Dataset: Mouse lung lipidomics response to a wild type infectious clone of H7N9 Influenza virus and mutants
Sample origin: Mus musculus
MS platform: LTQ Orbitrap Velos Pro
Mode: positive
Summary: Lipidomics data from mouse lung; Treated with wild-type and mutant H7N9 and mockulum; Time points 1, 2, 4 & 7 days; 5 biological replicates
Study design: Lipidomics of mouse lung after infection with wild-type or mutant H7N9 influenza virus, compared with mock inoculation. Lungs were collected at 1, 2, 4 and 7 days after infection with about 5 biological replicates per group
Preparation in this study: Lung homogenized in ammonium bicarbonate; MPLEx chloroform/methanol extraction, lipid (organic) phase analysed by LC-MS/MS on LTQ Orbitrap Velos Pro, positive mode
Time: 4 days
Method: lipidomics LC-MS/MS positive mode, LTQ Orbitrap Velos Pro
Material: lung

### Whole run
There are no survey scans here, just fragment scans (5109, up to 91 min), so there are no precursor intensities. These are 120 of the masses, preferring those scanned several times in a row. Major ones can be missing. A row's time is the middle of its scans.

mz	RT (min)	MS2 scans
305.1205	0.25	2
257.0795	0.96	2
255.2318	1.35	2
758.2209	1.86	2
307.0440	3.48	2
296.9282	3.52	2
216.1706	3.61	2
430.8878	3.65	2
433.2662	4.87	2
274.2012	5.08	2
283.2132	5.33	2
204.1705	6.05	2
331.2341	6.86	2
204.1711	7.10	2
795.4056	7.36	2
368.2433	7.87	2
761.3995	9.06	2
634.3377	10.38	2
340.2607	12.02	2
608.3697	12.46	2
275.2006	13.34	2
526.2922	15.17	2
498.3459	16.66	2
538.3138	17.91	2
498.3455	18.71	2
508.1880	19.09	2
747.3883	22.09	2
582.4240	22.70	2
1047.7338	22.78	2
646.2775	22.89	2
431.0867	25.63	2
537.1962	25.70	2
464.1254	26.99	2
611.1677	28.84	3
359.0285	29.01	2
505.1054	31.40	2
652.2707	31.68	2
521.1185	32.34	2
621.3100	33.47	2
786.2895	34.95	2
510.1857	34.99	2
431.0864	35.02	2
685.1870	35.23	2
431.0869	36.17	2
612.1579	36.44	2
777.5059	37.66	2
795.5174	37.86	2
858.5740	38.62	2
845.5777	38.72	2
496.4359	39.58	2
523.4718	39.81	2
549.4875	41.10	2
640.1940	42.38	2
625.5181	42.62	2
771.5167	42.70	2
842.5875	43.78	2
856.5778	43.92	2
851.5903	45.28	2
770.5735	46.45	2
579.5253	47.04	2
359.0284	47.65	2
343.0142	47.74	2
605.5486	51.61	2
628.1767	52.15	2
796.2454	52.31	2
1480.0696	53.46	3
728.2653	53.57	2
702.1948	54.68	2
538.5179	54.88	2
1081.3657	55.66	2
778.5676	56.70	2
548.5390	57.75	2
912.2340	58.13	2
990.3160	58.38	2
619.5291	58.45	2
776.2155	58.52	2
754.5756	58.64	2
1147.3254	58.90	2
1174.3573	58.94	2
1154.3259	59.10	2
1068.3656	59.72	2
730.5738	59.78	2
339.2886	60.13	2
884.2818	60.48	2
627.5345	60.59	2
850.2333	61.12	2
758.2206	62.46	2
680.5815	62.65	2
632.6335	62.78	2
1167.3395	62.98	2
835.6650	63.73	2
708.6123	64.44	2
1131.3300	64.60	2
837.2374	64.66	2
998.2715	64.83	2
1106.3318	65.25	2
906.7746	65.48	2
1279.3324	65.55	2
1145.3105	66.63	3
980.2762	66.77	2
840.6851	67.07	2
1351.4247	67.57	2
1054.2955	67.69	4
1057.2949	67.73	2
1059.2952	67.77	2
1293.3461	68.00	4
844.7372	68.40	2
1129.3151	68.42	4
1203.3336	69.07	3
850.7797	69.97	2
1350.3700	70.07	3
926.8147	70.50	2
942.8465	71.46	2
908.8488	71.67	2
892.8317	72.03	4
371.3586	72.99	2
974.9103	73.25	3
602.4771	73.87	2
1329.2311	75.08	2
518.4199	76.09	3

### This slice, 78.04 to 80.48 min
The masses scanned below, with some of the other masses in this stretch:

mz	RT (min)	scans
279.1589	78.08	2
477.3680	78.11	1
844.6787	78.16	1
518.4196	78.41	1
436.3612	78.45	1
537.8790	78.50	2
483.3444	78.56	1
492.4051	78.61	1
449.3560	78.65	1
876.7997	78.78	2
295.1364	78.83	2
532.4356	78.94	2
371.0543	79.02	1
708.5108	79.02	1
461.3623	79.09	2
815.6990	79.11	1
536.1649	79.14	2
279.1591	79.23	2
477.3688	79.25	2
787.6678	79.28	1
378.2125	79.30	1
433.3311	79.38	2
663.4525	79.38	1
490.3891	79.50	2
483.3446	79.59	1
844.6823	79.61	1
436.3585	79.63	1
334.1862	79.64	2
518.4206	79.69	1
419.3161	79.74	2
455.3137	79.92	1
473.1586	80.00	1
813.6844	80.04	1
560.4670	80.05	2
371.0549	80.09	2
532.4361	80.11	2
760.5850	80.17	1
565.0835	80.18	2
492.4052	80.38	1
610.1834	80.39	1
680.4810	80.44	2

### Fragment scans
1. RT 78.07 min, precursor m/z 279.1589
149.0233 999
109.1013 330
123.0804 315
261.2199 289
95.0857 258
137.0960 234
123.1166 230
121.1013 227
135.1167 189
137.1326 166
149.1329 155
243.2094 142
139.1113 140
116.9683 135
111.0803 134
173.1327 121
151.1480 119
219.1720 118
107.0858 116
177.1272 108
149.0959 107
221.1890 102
Ion C16H23O4+, likely [M+H]+ of C16H22O4; structure open.
Ranked candidates for C16H22O4 [M+H]+:
Dibutyl phthalate, CCCCOC(=O)c1ccccc1C(=O)OCCCC: 16%
not listed: 84%
Peak formulas, by exact mass:
177.1272 C12H17O+
173.1327 C13H17+
151.1480 C11H19+
149.1329 C11H17+
149.0959 C10H13O+
149.0233 C8H5O3+
139.1113 C9H15O+
137.1326 C10H17+
137.0960 C9H13O+
135.1167 C10H15+
123.1166 C9H15+
123.0804 C8H11O+
121.1013 C9H13+
111.0803 C7H11O+
109.1013 C8H13+
107.0858 C8H11+
95.0857 C7H11+

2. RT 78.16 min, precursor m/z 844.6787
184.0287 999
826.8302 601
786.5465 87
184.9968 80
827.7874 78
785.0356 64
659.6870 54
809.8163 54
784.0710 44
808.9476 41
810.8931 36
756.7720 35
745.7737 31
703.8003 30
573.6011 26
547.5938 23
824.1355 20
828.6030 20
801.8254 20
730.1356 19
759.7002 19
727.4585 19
Ion formula probably C48H95NO8P+.
Peak formulas, by exact mass:
184.0287 C8H9O3P+•

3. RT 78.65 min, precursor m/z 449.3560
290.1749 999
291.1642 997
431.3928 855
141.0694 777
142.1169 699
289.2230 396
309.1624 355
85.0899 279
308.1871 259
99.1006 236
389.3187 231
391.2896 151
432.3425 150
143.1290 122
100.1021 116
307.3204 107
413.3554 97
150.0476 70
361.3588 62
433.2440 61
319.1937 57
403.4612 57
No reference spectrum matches. Formula: undetermined. Small ions: 143.1290 C6H15N4+, 141.0694 C11H9+.

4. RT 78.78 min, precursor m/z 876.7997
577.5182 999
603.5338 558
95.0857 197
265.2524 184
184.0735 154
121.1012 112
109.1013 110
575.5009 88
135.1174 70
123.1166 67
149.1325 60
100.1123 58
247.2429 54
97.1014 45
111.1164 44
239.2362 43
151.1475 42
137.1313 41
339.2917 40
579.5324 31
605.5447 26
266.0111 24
[M+NH4]+ of TG 52:2, C55H102O6 (rule-based lipid annotation).
Peak formulas, by exact mass:
603.5338 C39H71O4+
577.5182 C37H69O4+
265.2524 C18H33O+
247.2429 C18H31+
239.2362 C16H31O+
151.1475 C11H19+
149.1325 C11H17+
135.1174 C10H15+
123.1166 C9H15+
121.1012 C9H13+
111.1164 C8H15+
109.1013 C8H13+
100.1123 C6H14N+
97.1014 C7H13+
95.0857 C7H11+

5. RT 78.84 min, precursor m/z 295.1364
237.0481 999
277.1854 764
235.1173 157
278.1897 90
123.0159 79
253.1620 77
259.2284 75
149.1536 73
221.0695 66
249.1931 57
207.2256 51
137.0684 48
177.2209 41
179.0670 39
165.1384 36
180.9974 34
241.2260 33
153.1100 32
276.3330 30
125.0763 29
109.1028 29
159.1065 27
Reads as siloxane background ion. A better scan would help confirm this.

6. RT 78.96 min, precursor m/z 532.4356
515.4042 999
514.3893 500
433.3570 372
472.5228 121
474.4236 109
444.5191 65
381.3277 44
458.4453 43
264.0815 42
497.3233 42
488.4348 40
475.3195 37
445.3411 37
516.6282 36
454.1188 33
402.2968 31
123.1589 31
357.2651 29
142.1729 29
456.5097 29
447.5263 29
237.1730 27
Ion formula probably C33H58NO4+.

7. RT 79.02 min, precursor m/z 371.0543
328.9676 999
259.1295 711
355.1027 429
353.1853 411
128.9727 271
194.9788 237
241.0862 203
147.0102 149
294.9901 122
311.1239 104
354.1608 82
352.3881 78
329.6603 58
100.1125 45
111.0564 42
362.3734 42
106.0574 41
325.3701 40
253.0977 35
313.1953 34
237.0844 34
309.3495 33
Reads as metal adduct ion. A better scan would help confirm this.

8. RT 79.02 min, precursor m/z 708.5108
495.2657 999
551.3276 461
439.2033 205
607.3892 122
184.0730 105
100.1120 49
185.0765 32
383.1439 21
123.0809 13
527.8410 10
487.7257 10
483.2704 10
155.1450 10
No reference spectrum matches. Formula candidates: C44H71NO4P+ 0.17.

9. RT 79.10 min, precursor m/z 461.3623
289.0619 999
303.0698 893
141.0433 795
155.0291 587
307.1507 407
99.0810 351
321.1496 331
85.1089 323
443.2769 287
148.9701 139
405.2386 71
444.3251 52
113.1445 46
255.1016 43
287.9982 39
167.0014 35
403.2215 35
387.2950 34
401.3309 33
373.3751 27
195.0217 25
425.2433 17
The ion is C29H49O4+. A better scan would help confirm this. Much of the strong signal is not assigned to this ion.

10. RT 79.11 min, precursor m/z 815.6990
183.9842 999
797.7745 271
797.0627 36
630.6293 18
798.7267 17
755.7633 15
Ion formula probably C47H96N2O6P+. A better scan would help confirm this. Much of the strong signal is not assigned to this ion.

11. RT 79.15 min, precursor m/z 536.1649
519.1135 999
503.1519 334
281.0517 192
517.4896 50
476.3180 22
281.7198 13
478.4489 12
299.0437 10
Reads as siloxane background ion. A better scan would help confirm this.

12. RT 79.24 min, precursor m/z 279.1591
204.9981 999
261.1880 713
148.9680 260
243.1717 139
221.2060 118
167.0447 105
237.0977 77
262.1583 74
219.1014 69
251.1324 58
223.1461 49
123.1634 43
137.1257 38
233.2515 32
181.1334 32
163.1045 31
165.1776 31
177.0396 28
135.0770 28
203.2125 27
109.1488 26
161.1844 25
The ion is C16H23O4+. A better scan would help confirm this. Much of the strong signal is not assigned to this ion.

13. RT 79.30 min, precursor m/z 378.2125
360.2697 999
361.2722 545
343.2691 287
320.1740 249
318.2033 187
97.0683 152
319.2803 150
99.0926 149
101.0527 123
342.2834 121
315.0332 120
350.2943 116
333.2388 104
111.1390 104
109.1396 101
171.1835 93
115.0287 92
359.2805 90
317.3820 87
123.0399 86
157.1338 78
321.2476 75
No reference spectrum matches. Formula: undetermined. Small ions: 157.1338 C8H17N2O+.

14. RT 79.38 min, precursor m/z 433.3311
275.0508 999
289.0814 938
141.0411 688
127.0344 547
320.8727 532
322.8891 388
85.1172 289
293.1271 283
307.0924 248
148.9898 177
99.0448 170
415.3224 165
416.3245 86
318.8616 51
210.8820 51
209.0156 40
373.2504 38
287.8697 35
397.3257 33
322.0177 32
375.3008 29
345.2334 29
Ion formula probably C27H45O4+. Much of the strong signal is not assigned to this ion.

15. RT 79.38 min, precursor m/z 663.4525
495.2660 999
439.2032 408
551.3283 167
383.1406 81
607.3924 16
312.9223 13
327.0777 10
Tris(2,4-di-tert-butylphenyl)phosphate, C42H63O4P, [M+H]+, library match (level 2). SMILES CC(C)(C)c1ccc(OP(=O)(Oc2ccc(C(C)(C)C)cc2C(C)(C)C)Oc2ccc(C(C)(C)C)cc2C(C)(C)C)c(C(C)(C)C)c1.
Peak formulas, by exact mass:
607.3924 C38H56O4P+ loss of C4H8
551.3283 C34H48O4P+
495.2660 C30H40O4P+
439.2032 C26H32O4P+
383.1406 C22H24O4P+

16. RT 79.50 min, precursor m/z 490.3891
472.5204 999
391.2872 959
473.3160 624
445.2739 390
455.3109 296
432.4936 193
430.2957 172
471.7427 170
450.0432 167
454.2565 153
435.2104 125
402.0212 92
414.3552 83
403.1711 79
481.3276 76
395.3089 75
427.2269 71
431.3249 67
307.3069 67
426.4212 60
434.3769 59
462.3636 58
Ion formula probably C30H52NO4+. A better scan would help confirm this. Much of the strong signal is not assigned to this ion.

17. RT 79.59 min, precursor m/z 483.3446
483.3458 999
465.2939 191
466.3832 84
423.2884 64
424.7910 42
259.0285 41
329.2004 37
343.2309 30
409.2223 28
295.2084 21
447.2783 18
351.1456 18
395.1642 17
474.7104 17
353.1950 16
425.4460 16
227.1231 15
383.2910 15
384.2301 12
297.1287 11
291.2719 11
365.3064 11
Ion formula probably C29H48NaO4+. This ion alone may not settle the call.

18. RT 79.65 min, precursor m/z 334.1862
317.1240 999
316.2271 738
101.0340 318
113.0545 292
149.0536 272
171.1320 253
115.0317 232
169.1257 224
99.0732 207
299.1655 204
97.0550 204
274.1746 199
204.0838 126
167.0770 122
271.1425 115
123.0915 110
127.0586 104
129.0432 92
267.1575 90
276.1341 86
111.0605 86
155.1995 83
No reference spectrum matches. Formula: undetermined. Small ions: 123.0915 C7H11N2+, 101.0340 C3H5N2O2+.

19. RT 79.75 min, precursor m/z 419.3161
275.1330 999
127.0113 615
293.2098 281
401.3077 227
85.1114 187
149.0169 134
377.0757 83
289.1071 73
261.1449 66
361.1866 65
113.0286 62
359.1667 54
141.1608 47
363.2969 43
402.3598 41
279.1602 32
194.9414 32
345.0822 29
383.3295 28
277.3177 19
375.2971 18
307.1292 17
Ion formula probably C26H43O4+. A better scan would help confirm this. Much of the strong signal is not assigned to this ion.

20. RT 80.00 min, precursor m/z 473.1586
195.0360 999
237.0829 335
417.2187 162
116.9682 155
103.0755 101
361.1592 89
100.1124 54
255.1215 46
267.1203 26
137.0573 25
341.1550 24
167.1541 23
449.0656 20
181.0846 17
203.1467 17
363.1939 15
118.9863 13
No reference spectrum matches. Formula: undetermined. Small ions: 103.0755 C5H11O2+, 100.1124 C6H14N+.

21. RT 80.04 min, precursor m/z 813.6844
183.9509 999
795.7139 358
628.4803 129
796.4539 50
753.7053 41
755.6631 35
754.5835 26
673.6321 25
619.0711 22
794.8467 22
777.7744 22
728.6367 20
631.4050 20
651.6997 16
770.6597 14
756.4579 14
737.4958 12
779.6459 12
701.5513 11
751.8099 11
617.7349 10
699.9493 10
Ion formula probably C47H94N2O6P+. A better scan would help confirm this. Much of the strong signal is not assigned to this ion.

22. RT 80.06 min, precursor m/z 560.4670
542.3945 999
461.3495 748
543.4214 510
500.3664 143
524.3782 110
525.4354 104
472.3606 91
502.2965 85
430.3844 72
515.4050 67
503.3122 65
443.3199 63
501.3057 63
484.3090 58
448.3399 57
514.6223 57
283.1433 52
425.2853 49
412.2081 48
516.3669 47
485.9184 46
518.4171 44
Ion formula probably C35H62NO4+. A better scan would help confirm this.

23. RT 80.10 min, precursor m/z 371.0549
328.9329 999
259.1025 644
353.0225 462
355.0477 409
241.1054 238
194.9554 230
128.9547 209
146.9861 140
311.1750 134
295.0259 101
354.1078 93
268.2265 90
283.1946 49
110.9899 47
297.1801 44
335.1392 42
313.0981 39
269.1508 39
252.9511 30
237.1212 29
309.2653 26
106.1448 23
Reads as metal adduct ion. A better scan would help confirm this.

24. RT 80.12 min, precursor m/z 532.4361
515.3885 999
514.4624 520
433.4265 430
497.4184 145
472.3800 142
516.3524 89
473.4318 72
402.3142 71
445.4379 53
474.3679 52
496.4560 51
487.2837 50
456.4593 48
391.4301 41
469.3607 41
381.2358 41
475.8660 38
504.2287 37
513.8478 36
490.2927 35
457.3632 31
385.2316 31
Ion formula probably C33H58NO4+. A better scan would help confirm this.

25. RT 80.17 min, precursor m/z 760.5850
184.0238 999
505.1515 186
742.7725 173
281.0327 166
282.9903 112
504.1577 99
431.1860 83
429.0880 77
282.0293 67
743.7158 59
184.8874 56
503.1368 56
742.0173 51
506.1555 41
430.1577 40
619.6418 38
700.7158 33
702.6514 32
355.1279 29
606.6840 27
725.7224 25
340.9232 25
Probably PC 34:1, C42H82NO8P, as [M+H]+.
Peak formulas, by exact mass:
184.0238 C7H6NO5+

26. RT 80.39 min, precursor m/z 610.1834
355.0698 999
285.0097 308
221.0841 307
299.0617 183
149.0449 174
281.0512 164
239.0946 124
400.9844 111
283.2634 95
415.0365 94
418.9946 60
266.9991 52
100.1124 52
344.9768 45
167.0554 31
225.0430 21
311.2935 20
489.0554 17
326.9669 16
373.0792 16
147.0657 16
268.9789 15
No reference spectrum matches. Formula: undetermined. Small ions: 149.0449 C5H9O5+, 100.1124 C6H14N+.

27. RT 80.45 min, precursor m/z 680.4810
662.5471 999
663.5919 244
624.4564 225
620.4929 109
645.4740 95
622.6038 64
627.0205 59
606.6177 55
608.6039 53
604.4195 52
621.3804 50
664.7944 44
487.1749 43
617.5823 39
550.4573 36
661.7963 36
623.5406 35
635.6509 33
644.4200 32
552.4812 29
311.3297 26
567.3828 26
Ion formula probably C42H67NO4P+. This ion alone may not settle the call. Much of the strong signal is not assigned to this ion.

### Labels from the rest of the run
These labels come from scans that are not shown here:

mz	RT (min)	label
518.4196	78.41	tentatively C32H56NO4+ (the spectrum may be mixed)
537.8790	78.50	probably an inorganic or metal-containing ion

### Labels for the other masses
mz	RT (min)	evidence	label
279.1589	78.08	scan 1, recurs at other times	probably C16H22O4 [M+H]+ (perhaps background, or a peak's tail)
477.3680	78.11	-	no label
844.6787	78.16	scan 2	tentatively C48H95NO8P+
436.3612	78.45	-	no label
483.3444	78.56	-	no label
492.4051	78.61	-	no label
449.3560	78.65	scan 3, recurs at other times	no label (perhaps background, or a peak's tail)
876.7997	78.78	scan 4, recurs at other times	TG 52:2, C55H102O6 [M+NH4]+ (perhaps background, or a peak's tail)
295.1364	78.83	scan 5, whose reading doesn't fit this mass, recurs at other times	no label (perhaps background, or a peak's tail)
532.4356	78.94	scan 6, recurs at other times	tentatively C33H58NO4+ (perhaps background, or a peak's tail)
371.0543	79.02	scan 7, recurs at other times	probably a metal adduct ion (perhaps background, or a peak's tail)
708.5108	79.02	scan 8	no label
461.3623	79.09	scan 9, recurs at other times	probably C29H49O4+ (the spectrum may be mixed) (perhaps background, or a peak's tail)
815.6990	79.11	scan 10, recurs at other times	tentatively C47H96N2O6P+ (the spectrum may be mixed) (perhaps background, or a peak's tail)
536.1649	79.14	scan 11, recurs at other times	probably a siloxane background ion (perhaps background, or a peak's tail)
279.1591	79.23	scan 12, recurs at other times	probably C16H23O4+ (the spectrum may be mixed) (perhaps background, or a peak's tail)
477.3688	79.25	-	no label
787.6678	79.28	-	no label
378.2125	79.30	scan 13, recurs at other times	no label (perhaps background, or a peak's tail)
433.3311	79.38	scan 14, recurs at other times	tentatively C27H45O4+ (the spectrum may be mixed) (perhaps background, or a peak's tail)
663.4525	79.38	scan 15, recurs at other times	putatively Tris(2,4-di-tert-butylphenyl)phosphate, C42H63O4P [M+H]+, usually a lab contaminant (perhaps background, or a peak's tail)
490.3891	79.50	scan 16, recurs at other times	tentatively C30H52NO4+ (the spectrum may be mixed) (perhaps background, or a peak's tail)
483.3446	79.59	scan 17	tentatively C29H48NaO4+
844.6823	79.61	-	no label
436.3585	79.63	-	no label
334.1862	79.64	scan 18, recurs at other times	no label (perhaps background, or a peak's tail)
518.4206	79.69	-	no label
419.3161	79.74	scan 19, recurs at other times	tentatively C26H43O4+ (the spectrum may be mixed) (perhaps background, or a peak's tail)
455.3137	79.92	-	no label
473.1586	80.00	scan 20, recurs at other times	no label (perhaps background, or a peak's tail)
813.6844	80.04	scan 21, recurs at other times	tentatively C47H94N2O6P+ (the spectrum may be mixed) (perhaps background, or a peak's tail)
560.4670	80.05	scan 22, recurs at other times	tentatively C35H62NO4+ (perhaps background, or a peak's tail)
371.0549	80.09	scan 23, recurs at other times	probably a metal adduct ion (perhaps background, or a peak's tail)
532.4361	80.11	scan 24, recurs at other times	tentatively C33H58NO4+ (perhaps background, or a peak's tail)
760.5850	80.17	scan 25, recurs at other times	likely PC 34:1, C42H82NO8P [M+H]+ (perhaps background, or a peak's tail)
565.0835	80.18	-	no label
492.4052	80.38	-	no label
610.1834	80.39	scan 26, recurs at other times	no label (perhaps background, or a peak's tail)
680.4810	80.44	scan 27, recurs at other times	tentatively C42H67NO4P+ (the spectrum may be mixed) (perhaps background, or a peak's tail)